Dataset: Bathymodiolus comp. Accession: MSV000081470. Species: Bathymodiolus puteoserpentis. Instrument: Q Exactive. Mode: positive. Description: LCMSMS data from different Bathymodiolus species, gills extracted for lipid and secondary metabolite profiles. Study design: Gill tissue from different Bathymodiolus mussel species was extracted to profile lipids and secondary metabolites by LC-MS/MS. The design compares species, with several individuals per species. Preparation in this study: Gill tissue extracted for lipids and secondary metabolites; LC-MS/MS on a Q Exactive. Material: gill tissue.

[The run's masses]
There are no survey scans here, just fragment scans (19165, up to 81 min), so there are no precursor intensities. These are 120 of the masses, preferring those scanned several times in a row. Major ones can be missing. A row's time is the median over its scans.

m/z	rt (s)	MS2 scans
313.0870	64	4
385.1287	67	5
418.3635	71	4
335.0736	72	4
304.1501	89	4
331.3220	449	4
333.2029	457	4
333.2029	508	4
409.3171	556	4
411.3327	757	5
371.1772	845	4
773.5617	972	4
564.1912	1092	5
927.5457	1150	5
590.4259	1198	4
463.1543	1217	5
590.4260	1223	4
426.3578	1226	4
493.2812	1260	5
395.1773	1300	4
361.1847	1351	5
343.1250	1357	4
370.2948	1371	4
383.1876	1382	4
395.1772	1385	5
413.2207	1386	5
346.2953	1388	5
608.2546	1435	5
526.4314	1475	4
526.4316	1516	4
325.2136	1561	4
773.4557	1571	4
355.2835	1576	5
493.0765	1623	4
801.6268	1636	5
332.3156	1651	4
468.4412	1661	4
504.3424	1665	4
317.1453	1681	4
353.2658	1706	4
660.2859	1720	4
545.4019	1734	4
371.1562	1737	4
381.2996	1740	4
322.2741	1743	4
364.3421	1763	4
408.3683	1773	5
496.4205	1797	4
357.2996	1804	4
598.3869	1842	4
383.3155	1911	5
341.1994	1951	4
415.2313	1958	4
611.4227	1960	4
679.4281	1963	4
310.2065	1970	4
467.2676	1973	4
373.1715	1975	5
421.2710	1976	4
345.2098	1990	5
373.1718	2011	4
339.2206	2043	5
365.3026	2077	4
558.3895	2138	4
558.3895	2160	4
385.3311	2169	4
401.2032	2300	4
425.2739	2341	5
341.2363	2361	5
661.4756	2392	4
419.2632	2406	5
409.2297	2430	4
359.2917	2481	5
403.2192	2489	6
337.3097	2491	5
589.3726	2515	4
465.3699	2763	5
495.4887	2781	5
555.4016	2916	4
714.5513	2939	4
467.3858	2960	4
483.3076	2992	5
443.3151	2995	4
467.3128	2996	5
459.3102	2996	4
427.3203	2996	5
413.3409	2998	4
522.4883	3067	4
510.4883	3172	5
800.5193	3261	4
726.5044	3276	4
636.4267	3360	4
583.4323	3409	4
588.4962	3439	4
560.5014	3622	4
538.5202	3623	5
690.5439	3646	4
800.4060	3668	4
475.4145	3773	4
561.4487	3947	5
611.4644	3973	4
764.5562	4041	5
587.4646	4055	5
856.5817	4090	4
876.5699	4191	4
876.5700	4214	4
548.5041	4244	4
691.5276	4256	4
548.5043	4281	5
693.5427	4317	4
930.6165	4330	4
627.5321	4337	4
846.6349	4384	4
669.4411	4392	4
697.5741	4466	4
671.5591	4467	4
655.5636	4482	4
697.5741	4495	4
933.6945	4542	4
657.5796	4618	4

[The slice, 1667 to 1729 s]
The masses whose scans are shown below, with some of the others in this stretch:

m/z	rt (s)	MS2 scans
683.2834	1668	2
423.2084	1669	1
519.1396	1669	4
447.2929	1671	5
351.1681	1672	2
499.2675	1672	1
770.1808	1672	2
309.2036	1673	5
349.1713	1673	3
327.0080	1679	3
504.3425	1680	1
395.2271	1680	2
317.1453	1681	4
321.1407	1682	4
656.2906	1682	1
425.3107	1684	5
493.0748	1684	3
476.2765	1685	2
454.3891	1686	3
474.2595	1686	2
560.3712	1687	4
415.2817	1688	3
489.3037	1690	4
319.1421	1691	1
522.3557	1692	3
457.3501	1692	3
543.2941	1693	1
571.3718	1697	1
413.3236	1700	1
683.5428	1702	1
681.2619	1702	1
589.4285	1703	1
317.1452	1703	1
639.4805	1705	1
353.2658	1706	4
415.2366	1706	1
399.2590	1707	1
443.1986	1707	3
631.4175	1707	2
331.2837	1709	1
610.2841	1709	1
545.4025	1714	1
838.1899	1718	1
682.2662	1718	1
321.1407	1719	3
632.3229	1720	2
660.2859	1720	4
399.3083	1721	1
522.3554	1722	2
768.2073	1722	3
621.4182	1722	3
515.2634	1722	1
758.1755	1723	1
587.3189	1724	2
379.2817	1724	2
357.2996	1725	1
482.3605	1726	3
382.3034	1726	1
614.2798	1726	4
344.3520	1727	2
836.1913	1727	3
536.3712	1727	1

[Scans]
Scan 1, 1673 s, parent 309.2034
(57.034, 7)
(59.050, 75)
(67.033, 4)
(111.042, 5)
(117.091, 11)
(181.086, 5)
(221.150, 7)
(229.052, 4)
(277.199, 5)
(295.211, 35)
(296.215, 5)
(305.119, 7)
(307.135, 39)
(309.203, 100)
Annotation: Best ion formula, uncertain: C16H30NaO4+. This spectrum alone may not be enough to confirm it. Confidence 0.64.
Fragment ions: 309.203 C16H30NaO4+ (precursor) | 117.091 C6H13O2+ (C10H17NaO2 lost) | 111.042 C4H8NaO2+ (C12H22O2 lost) | 59.050 C3H7O+ | 57.034 C3H5O+

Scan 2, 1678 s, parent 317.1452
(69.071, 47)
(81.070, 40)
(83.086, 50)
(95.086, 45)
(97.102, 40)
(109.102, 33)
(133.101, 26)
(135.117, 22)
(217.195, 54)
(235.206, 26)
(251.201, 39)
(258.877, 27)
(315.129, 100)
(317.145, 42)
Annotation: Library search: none. No confident formula. By mass alone: 135.117 C10H15+, 109.102 C8H13+, 97.102 C7H13+, 95.086 C7H11+, 83.086 C6H11+, 81.070 C6H9+, 69.071 C5H9+.

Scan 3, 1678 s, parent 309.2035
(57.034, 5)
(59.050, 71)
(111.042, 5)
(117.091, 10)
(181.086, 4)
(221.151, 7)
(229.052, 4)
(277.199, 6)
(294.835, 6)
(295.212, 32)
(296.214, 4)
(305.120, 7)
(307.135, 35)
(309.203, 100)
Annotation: Best ion formula, uncertain: C16H30NaO4+. This spectrum alone may not be enough to confirm it. Confidence 0.63.
Fragment ions: 309.203 C16H30NaO4+ (precursor) | 221.151 C12H22NaO2+ (C4H8O2 lost) | 117.091 C6H13O2+ (C10H17NaO2 lost) | 111.042 C4H8NaO2+ (C12H22O2 lost) | 59.050 C3H7O+ | 57.034 C3H5O+

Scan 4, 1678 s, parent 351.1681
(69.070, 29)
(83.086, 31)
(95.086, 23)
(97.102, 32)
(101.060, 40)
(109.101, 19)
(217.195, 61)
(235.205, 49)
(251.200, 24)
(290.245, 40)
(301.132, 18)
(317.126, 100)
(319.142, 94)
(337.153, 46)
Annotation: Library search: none. No confident formula. Mass differences fit CH4O to 319.142. By mass alone: 109.101 C8H13+, 101.060 C5H9O2+, 97.102 C7H13+, 95.086 C7H11+, 83.086 C6H11+, 69.070 C5H9+.

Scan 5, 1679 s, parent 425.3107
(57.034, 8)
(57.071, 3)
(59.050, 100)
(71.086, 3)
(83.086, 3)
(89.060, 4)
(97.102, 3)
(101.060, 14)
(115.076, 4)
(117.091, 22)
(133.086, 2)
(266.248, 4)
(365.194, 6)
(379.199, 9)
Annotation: Likely PPG (7), CC(O)COC(C)COC(C)COC(C)COC(C)COC(C)COC(C)CO (C21H44O8, [M+H]+). Confidence 0.71. Likely class: Organooxygen compounds.
Fragment ions: 117.091 C6H13O2+ | 101.060 C5H9O2+ | 89.060 C4H9O2+ (*COC(C)CO) | 59.050 C3H7O+ | 57.034 C3H5O+
Structure candidates for C21H44O8 [M+H]+, most likely first: 0.71 PPG (7), CC(O)COC(C)COC(C)COC(C)COC(C)COC(C)COC(C)CO | 0.29 something else

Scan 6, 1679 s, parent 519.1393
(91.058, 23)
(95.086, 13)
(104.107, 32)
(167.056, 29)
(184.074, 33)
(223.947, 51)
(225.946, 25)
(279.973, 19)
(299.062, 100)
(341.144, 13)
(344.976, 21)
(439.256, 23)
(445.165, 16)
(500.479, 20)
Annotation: Reads as metal adduct ion. This scan alone may not settle the call. Confidence 0.79.

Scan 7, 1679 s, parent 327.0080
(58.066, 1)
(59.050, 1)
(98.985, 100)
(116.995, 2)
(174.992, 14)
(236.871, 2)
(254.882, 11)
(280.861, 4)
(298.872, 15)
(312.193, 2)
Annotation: Best ion formula, uncertain: C9H19Cl3O4P+. Confidence 0.66. Likely class: Organic phosphoric acids and derivatives.
Structure candidates for C9H18Cl3O4P [M+H]+, most likely first: 0.22 Tris(1-chloro-2-propyl)phosphate, CC(CCl)OP(=O)(OC(C)CCl)OC(C)CCl | 0.78 something else

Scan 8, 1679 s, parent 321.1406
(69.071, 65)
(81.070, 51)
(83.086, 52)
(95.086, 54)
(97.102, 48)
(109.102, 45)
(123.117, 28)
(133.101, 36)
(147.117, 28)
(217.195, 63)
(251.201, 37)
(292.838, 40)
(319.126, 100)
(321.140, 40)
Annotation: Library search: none. No confident formula. By mass alone: 133.101 C10H13+, 123.117 C9H15+, 109.102 C8H13+, 97.102 C7H13+, 95.086 C7H11+, 83.086 C6H11+, 81.070 C6H9+, 69.071 C5H9+.

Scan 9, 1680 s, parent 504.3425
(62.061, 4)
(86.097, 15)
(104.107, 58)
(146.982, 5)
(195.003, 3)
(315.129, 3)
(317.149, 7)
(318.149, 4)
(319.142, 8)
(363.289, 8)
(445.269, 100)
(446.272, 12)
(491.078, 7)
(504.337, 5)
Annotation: Composition C24H52NNaO6P+; not identified further.

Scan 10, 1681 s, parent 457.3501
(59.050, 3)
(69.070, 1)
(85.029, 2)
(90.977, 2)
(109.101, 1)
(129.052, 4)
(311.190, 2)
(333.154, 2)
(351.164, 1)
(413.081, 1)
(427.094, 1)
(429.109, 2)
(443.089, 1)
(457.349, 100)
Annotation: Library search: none. No confident formula. By mass alone: 109.101 C8H13+, 85.029 C4H5O2+, 69.070 C5H9+, 59.050 C3H7O+.

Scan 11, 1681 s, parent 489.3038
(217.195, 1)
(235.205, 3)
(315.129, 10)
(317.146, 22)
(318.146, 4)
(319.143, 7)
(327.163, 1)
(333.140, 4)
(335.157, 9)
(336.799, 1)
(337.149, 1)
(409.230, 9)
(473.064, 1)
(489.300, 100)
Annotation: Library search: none. No confident formula.

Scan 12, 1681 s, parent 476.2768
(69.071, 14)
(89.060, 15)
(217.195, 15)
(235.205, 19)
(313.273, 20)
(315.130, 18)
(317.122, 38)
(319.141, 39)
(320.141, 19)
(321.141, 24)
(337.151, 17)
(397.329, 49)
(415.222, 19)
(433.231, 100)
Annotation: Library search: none. No confident formula. By mass alone: 89.060 C4H9O2+, 69.071 C5H9+.

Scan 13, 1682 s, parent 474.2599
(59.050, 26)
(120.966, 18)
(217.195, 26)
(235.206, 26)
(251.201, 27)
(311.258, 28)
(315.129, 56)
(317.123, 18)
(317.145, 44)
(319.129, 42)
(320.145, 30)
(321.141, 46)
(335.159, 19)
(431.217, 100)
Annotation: Best ion formula, uncertain: C21H42NNaO7P+. Another ion of the same compound would help confirm this.

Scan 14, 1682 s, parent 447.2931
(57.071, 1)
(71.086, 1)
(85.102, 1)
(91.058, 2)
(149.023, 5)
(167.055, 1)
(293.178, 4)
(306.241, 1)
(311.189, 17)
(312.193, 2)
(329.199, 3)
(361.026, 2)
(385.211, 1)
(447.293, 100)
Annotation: Composition C21H44NaO8+; not identified further. Another ion of the same compound would help confirm this.

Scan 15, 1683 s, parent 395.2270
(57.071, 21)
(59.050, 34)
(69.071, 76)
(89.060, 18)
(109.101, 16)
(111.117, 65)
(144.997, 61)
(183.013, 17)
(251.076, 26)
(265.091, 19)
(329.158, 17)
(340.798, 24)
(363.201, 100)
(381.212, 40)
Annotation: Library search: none. No confident formula. Mass differences fit CH4O to 363.201. By mass alone: 111.117 C8H15+, 109.101 C8H13+, 89.060 C4H9O2+, 69.071 C5H9+. Often a marker: 89.060 (polyethylene glycol unit); isomers are possible.

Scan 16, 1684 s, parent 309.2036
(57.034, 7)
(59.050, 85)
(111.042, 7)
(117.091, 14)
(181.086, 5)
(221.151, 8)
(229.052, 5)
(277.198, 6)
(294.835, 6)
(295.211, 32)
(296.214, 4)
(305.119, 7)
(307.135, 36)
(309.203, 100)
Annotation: Best ion formula, uncertain: C16H30NaO4+. This spectrum alone may not be enough to confirm it. Confidence 0.67.
Fragment ions: 309.203 C16H30NaO4+ (precursor) | 221.151 C12H22NaO2+ (C4H8O2 lost) | 117.091 C6H13O2+ (C10H17NaO2 lost) | 111.042 C4H8NaO2+ (C12H22O2 lost) | 59.050 C3H7O+ | 57.034 C3H5O+

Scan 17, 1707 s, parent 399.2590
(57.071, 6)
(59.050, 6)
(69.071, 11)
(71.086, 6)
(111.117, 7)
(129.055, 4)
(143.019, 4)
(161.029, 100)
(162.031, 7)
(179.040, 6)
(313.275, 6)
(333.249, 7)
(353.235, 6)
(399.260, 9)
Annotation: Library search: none. No confident formula. By mass alone: 111.117 C8H15+, 71.086 C5H11+, 69.071 C5H9+.

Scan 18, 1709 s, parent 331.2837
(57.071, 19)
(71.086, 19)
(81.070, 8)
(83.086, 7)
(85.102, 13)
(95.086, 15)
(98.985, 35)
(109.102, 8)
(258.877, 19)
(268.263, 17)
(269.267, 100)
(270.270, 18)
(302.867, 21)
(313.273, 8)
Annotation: Best ion formula, uncertain: C19H39O4+.

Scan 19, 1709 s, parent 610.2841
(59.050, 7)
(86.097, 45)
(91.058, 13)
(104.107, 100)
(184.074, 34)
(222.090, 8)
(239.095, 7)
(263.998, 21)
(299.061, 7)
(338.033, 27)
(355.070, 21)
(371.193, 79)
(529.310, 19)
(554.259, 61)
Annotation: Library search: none. No confident formula. By mass alone: 104.107 C5H14NO+, 86.097 C5H12N+, 59.050 C3H7O+. Often a marker: 104.107 (choline); isomers are possible.

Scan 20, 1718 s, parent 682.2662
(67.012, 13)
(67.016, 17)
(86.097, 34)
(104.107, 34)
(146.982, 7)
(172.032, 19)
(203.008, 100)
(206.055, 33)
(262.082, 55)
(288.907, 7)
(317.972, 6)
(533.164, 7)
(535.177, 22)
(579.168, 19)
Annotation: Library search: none. No confident formula. By mass alone: 104.107 C5H14NO+, 86.097 C5H12N+. Often a marker: 104.107 (choline), 86.097 (leucine or isoleucine immonium); isomers are possible.

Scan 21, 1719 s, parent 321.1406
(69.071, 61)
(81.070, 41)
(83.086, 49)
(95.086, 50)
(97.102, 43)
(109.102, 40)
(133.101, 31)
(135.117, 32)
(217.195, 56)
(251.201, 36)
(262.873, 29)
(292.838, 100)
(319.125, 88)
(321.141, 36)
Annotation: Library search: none. No confident formula. By mass alone: 135.117 C10H15+, 133.101 C10H13+, 109.102 C8H13+, 97.102 C7H13+, 95.086 C7H11+, 83.086 C6H11+, 81.070 C6H9+, 69.071 C5H9+.

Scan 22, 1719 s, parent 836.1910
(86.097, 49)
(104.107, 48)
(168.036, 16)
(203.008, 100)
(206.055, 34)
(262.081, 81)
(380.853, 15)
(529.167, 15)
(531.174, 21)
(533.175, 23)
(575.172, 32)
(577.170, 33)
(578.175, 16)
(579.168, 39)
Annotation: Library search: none. No confident formula. By mass alone: 104.107 C5H14NO+, 86.097 C5H12N+. Often a marker: 104.107 (choline); isomers are possible.

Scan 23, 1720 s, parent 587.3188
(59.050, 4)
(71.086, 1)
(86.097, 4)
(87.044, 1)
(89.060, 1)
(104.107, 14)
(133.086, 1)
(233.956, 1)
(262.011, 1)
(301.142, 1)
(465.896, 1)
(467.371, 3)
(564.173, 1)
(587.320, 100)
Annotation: Best ion formula, uncertain: C29H43N6O7+. This spectrum alone may not be enough to confirm it. Confidence 0.66.
Fragment ions: 587.320 C29H43N6O7+ (precursor) | 301.142 C14H17N6O2+ | 104.107 C5H14NO+ | 87.044 C4H7O2+ | 86.097 C5H12N+ | 59.050 C3H7O+

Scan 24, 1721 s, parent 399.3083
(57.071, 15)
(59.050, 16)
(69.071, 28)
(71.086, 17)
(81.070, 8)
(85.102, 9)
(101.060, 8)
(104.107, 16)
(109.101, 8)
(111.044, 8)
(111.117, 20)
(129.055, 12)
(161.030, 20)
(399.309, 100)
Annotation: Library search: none. No confident formula. By mass alone: 129.055 C6H9O3+, 111.117 C8H15+, 111.044 C6H7O2+, 109.101 C8H13+, 104.107 C5H14NO+, 101.060 C5H9O2+, 85.102 C6H13+, 81.070 C6H9+, 71.086 C5H11+, 69.071 C5H9+. Often a marker: 104.107 (choline); isomers are possible.

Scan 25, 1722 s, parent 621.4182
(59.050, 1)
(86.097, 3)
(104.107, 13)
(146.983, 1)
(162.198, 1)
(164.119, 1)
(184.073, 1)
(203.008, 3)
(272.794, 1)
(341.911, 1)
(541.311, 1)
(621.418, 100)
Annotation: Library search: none. No confident formula. By mass alone: 104.107 C5H14NO+, 86.097 C5H12N+, 59.050 C3H7O+. Often a marker: 104.107 (choline); isomers are possible.

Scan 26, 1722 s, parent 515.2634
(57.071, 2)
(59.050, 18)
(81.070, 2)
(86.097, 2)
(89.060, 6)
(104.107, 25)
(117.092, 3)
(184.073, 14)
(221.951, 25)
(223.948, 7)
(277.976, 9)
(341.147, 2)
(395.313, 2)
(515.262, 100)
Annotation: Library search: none. No confident formula. By mass alone: 117.092 C6H13O2+, 104.107 C5H14NO+, 89.060 C4H9O2+, 86.097 C5H12N+, 81.070 C6H9+, 57.071 C4H9+. Often a marker: 104.107 (choline), 89.060 (polyethylene glycol unit); isomers are possible.

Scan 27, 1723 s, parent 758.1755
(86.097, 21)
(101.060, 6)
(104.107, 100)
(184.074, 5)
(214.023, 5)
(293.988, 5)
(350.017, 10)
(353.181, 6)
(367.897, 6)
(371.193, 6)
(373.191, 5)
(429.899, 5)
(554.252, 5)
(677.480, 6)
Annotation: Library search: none. No confident formula. By mass alone: 104.107 C5H14NO+, 101.060 C5H9O2+, 86.097 C5H12N+. Often a marker: 104.107 (choline); isomers are possible.

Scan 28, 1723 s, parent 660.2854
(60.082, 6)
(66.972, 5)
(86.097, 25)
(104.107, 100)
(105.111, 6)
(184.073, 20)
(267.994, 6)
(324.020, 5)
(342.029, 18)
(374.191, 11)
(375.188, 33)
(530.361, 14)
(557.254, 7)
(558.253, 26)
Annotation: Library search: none. No confident formula. By mass alone: 104.107 C5H14NO+, 86.097 C5H12N+. Often a marker: 104.107 (choline); isomers are possible.

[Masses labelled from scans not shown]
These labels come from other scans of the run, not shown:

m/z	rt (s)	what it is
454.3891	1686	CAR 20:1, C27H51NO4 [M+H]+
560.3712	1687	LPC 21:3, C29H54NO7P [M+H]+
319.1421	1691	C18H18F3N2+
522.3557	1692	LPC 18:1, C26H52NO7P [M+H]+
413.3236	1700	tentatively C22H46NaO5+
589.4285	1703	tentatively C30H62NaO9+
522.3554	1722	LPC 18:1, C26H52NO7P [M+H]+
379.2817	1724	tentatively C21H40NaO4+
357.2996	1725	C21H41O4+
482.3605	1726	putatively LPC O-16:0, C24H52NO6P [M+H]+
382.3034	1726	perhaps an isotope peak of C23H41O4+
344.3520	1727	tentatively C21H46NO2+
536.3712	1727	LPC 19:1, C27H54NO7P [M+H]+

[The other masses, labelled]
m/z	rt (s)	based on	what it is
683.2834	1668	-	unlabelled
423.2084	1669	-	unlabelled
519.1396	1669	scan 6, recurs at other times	probably a metal adduct ion (perhaps background, or a peak's tail)
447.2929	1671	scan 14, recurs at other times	probably C21H44NaO8+ (perhaps background, or a peak's tail)
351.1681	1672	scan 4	unlabelled
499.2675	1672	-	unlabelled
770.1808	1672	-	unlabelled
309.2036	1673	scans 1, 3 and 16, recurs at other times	tentatively C16H30NaO4+ (perhaps background, or a peak's tail)
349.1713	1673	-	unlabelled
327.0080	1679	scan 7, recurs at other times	tentatively C9H19Cl3O4P+ (perhaps background, or a peak's tail)
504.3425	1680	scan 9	probably C24H52NNaO6P+
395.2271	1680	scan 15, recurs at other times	unlabelled (perhaps background, or a peak's tail)
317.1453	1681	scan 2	unlabelled
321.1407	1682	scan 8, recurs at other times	unlabelled (perhaps background, or a peak's tail)
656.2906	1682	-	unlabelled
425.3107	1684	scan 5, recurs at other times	likely PPG (7), C21H44O8 [M+H]+, usually a lab contaminant (perhaps background, or a peak's tail)
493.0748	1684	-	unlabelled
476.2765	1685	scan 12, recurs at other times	unlabelled (perhaps background, or a peak's tail)
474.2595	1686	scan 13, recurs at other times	tentatively C21H42NNaO7P+ (perhaps background, or a peak's tail)
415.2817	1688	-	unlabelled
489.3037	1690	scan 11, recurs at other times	unlabelled (perhaps background, or a peak's tail)
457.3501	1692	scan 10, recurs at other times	unlabelled (perhaps background, or a peak's tail)
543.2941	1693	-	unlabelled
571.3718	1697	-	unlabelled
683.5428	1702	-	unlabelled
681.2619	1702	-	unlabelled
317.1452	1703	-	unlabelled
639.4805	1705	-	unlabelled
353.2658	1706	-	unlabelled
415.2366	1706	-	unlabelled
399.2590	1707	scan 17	unlabelled
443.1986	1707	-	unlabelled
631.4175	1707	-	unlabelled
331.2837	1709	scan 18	tentatively C19H39O4+
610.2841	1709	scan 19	unlabelled
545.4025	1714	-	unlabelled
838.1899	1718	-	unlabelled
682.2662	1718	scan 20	unlabelled
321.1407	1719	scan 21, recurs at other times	unlabelled (perhaps background, or a peak's tail)
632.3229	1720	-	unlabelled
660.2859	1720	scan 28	unlabelled
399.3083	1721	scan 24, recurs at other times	unlabelled (perhaps background, or a peak's tail)
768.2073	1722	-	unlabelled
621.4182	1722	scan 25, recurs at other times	unlabelled (perhaps background, or a peak's tail)
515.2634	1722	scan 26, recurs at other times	unlabelled (perhaps background, or a peak's tail)
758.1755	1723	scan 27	unlabelled
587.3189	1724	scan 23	tentatively C29H43N6O7+
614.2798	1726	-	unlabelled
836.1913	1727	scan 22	unlabelled